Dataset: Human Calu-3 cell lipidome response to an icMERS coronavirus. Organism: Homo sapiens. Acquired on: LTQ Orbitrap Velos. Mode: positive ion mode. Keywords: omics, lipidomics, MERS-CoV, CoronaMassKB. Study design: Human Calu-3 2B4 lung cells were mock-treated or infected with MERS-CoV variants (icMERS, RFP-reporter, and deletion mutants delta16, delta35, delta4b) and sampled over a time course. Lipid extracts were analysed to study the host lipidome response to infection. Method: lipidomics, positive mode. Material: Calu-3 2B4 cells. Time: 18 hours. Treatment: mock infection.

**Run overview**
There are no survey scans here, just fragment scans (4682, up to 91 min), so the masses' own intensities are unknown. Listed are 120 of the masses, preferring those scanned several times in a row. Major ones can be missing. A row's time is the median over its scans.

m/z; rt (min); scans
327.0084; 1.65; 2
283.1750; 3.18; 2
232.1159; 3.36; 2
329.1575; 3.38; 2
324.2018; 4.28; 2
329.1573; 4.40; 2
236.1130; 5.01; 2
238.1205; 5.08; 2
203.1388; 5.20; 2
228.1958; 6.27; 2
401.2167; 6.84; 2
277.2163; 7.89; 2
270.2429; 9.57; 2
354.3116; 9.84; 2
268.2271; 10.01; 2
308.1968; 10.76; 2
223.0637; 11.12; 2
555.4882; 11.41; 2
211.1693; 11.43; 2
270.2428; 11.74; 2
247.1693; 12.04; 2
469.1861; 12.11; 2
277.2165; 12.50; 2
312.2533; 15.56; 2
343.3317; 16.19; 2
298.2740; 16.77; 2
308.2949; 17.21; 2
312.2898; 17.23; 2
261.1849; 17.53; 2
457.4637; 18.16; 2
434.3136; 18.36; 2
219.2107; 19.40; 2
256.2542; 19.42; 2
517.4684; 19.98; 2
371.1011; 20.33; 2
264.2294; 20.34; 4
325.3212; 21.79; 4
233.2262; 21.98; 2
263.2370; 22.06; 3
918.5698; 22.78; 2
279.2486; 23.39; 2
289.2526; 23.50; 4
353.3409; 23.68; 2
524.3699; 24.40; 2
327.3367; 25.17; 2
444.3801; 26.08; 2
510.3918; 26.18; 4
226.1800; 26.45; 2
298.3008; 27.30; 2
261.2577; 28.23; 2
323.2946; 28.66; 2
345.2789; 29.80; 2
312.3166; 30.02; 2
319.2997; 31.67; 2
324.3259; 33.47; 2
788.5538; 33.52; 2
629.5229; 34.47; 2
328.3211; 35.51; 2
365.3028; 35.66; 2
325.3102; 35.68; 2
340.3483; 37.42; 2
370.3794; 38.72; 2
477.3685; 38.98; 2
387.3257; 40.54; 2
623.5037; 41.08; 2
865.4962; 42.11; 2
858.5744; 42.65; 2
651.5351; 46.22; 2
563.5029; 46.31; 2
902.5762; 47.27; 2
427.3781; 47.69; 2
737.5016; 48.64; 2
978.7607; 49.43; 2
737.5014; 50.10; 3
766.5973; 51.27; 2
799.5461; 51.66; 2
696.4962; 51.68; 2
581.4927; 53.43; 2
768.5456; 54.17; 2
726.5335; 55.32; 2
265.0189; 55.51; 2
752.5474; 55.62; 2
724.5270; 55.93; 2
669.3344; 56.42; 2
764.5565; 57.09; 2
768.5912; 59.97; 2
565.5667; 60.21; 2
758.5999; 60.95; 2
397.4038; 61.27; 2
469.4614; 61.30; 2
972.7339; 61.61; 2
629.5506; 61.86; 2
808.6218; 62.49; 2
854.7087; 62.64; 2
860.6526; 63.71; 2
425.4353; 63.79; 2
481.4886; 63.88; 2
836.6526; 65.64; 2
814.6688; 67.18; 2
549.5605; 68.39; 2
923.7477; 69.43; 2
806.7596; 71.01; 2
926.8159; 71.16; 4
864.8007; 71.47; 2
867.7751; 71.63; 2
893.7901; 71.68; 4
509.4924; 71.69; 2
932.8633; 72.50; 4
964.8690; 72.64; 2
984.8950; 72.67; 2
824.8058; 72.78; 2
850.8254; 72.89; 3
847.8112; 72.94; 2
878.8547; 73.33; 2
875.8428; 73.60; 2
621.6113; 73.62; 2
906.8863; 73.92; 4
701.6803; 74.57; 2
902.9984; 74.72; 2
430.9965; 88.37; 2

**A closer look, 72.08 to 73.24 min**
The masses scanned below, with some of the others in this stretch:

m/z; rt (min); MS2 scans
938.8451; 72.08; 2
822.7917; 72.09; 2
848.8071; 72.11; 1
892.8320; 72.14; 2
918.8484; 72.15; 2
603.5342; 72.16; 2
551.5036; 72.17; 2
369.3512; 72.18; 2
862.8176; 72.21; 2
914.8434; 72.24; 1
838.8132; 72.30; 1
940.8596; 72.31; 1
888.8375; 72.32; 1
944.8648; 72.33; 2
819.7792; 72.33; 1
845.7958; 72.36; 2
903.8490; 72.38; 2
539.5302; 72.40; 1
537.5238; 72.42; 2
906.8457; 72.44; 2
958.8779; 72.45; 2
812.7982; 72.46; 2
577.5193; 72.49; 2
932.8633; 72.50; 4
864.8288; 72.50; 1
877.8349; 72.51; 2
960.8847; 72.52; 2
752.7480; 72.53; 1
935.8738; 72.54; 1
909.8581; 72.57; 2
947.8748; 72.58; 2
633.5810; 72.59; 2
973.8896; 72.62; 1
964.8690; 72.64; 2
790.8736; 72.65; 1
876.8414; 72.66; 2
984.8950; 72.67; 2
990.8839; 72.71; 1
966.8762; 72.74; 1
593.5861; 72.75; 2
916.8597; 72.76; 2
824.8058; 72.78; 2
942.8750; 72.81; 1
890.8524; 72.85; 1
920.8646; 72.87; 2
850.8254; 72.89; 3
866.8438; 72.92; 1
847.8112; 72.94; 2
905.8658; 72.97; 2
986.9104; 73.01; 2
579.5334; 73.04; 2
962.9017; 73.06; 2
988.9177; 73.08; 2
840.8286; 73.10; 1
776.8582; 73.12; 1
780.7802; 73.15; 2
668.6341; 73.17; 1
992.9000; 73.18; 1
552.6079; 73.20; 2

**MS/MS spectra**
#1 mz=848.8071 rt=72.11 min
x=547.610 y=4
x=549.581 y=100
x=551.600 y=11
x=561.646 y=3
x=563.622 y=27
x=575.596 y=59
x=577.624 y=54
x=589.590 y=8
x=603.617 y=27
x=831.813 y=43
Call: Tentative composition C54H106NO5+. A better scan would help confirm this.

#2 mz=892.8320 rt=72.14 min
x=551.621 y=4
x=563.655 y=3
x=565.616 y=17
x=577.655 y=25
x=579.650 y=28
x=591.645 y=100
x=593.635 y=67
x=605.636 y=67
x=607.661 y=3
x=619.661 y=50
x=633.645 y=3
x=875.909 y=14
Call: Tentative composition C56H110NO6+.
Annotated peaks: 591.645: C41H83O+

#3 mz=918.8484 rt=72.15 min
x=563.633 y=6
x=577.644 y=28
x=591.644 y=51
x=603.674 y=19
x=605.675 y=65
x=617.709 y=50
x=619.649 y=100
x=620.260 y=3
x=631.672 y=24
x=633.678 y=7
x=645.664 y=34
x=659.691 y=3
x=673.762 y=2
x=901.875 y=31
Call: The ion is C58H112NO6+. A better scan would help confirm this.

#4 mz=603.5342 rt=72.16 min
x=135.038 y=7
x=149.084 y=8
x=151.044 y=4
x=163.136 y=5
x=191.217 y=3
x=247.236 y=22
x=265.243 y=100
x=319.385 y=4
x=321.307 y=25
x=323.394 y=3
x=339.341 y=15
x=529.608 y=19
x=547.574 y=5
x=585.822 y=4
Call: The ion is C39H71O4+. A better scan would help confirm this.

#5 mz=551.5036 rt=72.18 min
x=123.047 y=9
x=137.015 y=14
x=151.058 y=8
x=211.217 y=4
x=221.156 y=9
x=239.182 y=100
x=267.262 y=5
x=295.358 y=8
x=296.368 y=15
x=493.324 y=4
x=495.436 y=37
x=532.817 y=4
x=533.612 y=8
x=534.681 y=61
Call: The ion is C35H67O4+. A better scan would help confirm this.

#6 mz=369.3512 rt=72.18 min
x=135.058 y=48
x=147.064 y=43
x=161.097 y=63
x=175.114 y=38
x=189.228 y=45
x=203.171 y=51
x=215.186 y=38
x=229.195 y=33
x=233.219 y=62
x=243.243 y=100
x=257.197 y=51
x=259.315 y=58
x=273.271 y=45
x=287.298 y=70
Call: Tentative composition C27H45+. A better scan would help confirm this. Some main peaks are unassigned, so the spectrum may be mixed.

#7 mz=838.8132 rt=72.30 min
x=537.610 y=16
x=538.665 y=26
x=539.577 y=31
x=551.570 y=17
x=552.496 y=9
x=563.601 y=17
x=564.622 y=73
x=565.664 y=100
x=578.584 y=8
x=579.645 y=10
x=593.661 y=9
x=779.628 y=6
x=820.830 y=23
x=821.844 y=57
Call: Tentative composition C53H106NO5+. What was isolated is the M+2 isotope of that ion.

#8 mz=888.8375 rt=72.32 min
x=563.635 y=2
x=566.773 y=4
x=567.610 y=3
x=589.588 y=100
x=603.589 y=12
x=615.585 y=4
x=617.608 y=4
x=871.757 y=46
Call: Tentative composition C57H110NO5+. A better scan would help confirm this.

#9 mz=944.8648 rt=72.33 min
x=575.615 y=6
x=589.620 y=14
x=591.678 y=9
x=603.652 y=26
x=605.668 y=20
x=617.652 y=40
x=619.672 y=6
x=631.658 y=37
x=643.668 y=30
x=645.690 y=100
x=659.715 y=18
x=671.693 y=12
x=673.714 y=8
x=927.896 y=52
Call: C60H114NO6+; most likely C60H110O6 as [M+NH4]+. No structure assigned.

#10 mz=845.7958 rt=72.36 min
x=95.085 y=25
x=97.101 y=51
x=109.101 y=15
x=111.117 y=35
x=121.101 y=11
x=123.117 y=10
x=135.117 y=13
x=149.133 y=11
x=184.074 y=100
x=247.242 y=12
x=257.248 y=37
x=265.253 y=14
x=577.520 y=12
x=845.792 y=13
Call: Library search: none. No confident formula. Fragments with one fitting formula: 149.133 C11H17+, 135.117 C10H15+, 123.117 C9H15+, 121.101 C9H13+, 111.117 C8H15+, 109.101 C8H13+, 97.101 C7H13+, 95.085 C7H11+.

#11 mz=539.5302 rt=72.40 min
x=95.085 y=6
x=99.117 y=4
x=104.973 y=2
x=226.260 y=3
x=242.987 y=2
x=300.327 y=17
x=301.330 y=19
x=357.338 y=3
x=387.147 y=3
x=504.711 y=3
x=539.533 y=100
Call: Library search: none. No confident formula. Fragments with one fitting formula: 99.117 C7H15+, 95.085 C7H11+.

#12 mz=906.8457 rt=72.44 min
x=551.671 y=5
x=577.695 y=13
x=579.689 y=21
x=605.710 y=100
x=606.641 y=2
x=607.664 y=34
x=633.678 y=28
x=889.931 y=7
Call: Tentative composition C57H112NO6+. A better scan would help confirm this.

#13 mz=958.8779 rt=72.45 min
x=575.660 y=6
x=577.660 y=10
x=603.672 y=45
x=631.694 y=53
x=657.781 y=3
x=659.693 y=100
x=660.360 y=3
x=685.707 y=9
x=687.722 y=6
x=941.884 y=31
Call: Tentative composition C61H116NO6+. A better scan would help confirm this.

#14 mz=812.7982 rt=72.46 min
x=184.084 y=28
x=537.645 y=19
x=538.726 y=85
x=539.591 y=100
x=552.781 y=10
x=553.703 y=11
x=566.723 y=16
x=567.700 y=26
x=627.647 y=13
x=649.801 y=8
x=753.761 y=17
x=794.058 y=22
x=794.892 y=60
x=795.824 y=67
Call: Tentative composition C51H104NO5+. What was isolated is the M+2 isotope of that ion.

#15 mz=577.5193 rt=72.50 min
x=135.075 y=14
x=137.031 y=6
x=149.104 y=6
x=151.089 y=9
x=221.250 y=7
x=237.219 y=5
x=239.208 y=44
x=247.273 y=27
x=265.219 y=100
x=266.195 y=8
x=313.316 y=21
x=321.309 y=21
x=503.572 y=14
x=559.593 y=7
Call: Tentative composition C37H69O4+. A better scan would help confirm this.

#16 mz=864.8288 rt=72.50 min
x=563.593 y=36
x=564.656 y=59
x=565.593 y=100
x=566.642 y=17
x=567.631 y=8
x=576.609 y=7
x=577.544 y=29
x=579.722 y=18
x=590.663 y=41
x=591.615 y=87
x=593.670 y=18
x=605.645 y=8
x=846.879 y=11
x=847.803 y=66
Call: Tentative composition C55H108NO5+. What was isolated is the M+2 isotope of that ion.

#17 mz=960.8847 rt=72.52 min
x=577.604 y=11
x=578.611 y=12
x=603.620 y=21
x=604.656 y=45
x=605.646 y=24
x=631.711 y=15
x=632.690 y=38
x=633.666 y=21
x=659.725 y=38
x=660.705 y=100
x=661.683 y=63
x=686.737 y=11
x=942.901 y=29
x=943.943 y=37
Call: The ion is C61H116NO6+. What was isolated is the M+2 isotope of that ion.

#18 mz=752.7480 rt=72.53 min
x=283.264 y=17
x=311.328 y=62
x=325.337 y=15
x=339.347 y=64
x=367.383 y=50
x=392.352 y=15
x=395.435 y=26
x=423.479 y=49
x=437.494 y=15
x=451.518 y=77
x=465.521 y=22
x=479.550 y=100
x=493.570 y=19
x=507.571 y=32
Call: Tentative composition C48H98NO4+. A better scan would help confirm this.

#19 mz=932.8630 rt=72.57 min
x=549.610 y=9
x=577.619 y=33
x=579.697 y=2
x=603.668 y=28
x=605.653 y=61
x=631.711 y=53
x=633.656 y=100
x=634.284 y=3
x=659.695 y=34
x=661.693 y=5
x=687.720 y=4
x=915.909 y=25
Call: Tentative composition C59H114NO6+. A better scan would help confirm this.
Annotated peaks: 631.711: C45H91+; 633.656: C43H85O2+

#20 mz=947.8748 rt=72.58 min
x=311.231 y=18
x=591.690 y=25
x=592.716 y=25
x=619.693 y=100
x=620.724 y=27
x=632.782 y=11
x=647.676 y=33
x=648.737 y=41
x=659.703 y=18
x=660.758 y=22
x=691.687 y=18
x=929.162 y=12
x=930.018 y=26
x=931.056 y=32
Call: Tentative composition C59H115N2O6+. This ion alone may not settle the call.

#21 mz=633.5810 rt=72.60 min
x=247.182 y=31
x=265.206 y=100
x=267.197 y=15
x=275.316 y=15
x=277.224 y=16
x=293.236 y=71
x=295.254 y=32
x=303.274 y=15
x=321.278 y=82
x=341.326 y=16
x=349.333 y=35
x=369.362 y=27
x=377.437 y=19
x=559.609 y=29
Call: Tentative composition C41H77O4+. A better scan would help confirm this.

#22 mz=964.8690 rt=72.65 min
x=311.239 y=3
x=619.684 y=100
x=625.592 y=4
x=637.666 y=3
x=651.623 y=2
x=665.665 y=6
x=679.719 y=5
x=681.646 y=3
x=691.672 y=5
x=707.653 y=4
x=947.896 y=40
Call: Tentative composition C63H114NO5+. A better scan would help confirm this.

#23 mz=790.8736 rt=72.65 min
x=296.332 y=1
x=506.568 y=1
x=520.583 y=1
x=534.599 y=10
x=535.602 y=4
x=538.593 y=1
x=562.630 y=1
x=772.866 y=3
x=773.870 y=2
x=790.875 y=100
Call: Tentatively N,N-dioctadecyloctadecan-1-amine oxide, CCCCCCCCCCCCCCCCCC[N+]([O-])(CCCCCCCCCCCCCCCCCC)CCCCCCCCCCCCCCCCCC or a related isomer (C54H111NO, [M+H]+).
Annotated peaks: 296.332: C20H42N+; 506.568: C35H72N+; 520.583: C36H74N+; 534.599: C37H76N+; 538.593: C36H76NO+; 562.630: C39H80N+; 772.866: C54H110N+ (loss of H2O); 790.875: C54H112NO+ (precursor)

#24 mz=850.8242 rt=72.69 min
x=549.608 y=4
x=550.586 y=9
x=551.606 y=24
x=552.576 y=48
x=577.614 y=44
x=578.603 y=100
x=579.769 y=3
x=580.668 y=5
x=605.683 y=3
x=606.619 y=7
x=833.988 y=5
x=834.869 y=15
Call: Tentative composition C54H108NO5+. A better scan would help confirm this.

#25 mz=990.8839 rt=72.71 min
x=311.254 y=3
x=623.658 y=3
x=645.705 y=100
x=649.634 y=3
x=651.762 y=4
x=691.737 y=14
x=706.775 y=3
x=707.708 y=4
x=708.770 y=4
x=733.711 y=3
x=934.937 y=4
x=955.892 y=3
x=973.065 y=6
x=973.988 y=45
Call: Tentative composition C65H116NO5+. A better scan would help confirm this.

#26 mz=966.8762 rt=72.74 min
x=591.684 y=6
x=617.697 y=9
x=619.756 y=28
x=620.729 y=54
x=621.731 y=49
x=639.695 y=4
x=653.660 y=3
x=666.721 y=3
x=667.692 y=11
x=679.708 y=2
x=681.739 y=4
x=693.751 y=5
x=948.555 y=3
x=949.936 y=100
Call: Tentative composition C63H114NO5+. What was isolated is the M+2 isotope of that ion.

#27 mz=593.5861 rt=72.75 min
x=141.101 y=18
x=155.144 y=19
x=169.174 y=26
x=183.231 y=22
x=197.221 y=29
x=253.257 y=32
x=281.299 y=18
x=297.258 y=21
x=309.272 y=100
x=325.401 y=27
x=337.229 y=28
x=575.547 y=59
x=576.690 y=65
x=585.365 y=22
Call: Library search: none. No confident formula. Fragments with one fitting formula: 155.144 C10H19O+.

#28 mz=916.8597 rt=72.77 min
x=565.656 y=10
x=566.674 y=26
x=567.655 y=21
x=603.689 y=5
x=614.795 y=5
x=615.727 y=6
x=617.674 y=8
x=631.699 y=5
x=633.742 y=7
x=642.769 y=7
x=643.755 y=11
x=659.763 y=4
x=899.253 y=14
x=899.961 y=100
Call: Tentative composition C59H112NO5+. What was isolated is the M+2 isotope of that ion.

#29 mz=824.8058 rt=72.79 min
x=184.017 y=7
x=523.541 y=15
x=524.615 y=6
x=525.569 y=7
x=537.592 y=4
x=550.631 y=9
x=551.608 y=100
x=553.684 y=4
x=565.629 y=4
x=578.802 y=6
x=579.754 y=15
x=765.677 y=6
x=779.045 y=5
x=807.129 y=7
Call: Tentative composition C52H106NO5+.

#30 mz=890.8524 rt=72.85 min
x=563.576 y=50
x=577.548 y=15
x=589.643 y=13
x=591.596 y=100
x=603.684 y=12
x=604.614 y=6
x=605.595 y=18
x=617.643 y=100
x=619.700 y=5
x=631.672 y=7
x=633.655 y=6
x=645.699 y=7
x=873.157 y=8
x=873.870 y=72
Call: Tentative composition C57H112NO5+. A better scan would help confirm this.

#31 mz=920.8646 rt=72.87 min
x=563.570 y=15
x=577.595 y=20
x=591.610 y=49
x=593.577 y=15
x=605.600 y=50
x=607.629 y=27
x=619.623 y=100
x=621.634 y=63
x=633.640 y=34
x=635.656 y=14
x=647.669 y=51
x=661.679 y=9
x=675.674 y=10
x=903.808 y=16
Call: Tentative composition C58H114NO6+.

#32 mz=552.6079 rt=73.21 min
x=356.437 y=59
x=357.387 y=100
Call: The ion is C37H78NO+. A better scan would help confirm this.

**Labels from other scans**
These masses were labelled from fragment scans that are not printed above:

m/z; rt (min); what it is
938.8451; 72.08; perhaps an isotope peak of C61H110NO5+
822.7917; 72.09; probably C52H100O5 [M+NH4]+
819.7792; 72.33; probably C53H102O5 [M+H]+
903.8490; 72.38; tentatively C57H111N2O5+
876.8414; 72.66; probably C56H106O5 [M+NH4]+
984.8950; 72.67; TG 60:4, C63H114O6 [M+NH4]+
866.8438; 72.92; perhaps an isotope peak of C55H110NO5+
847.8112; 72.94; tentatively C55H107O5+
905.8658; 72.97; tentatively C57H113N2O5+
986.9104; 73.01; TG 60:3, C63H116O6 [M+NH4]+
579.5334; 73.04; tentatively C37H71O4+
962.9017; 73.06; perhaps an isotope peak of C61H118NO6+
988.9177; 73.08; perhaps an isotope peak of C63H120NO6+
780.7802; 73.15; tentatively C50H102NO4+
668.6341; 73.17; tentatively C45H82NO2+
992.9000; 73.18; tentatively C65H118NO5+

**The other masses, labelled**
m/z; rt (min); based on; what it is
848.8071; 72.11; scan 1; tentatively C54H106NO5+
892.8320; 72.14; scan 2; tentatively C56H110NO6+
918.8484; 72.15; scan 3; probably C58H112NO6+
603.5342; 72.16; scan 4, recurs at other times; probably C39H71O4+ (perhaps background, or a peak's tail)
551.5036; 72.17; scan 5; probably C35H67O4+
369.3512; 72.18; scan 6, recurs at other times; tentatively C27H45+ (the spectrum may be mixed) (perhaps background, or a peak's tail)
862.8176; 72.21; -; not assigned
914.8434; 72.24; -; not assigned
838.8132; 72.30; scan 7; perhaps an isotope peak of C53H106NO5+
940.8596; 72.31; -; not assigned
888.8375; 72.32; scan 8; tentatively C57H110NO5+
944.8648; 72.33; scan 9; probably C60H110O6 [M+NH4]+
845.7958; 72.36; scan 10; not assigned
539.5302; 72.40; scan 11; not assigned
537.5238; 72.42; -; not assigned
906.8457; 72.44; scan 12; tentatively C57H112NO6+
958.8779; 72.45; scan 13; tentatively C61H116NO6+
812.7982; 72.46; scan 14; perhaps an isotope peak of C51H104NO5+
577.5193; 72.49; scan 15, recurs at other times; tentatively C37H69O4+ (perhaps background, or a peak's tail)
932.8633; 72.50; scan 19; tentatively C59H114NO6+
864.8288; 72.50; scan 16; perhaps an isotope peak of C55H108NO5+
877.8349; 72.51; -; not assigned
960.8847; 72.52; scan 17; perhaps an isotope peak of C61H116NO6+
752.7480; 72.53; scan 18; tentatively C48H98NO4+
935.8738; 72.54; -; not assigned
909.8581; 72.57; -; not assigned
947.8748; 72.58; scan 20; tentatively C59H115N2O6+
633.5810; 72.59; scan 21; tentatively C41H77O4+
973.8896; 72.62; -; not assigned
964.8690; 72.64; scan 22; tentatively C63H114NO5+
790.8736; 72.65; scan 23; tentatively N,N-dioctadecyloctadecan-1-amine oxide or an isomer, C54H111NO [M+H]+, usually a lab contaminant
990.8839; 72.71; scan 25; tentatively C65H116NO5+
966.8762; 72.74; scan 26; perhaps an isotope peak of C63H114NO5+
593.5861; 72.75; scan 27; not assigned
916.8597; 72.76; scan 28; perhaps an isotope peak of C59H112NO5+
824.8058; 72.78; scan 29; tentatively C52H106NO5+
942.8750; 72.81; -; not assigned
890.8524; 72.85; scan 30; tentatively C57H112NO5+
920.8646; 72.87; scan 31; tentatively C58H114NO6+
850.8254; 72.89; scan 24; tentatively C54H108NO5+
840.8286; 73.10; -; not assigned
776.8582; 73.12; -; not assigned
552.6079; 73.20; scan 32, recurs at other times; probably C37H78NO+ (perhaps background, or a peak's tail)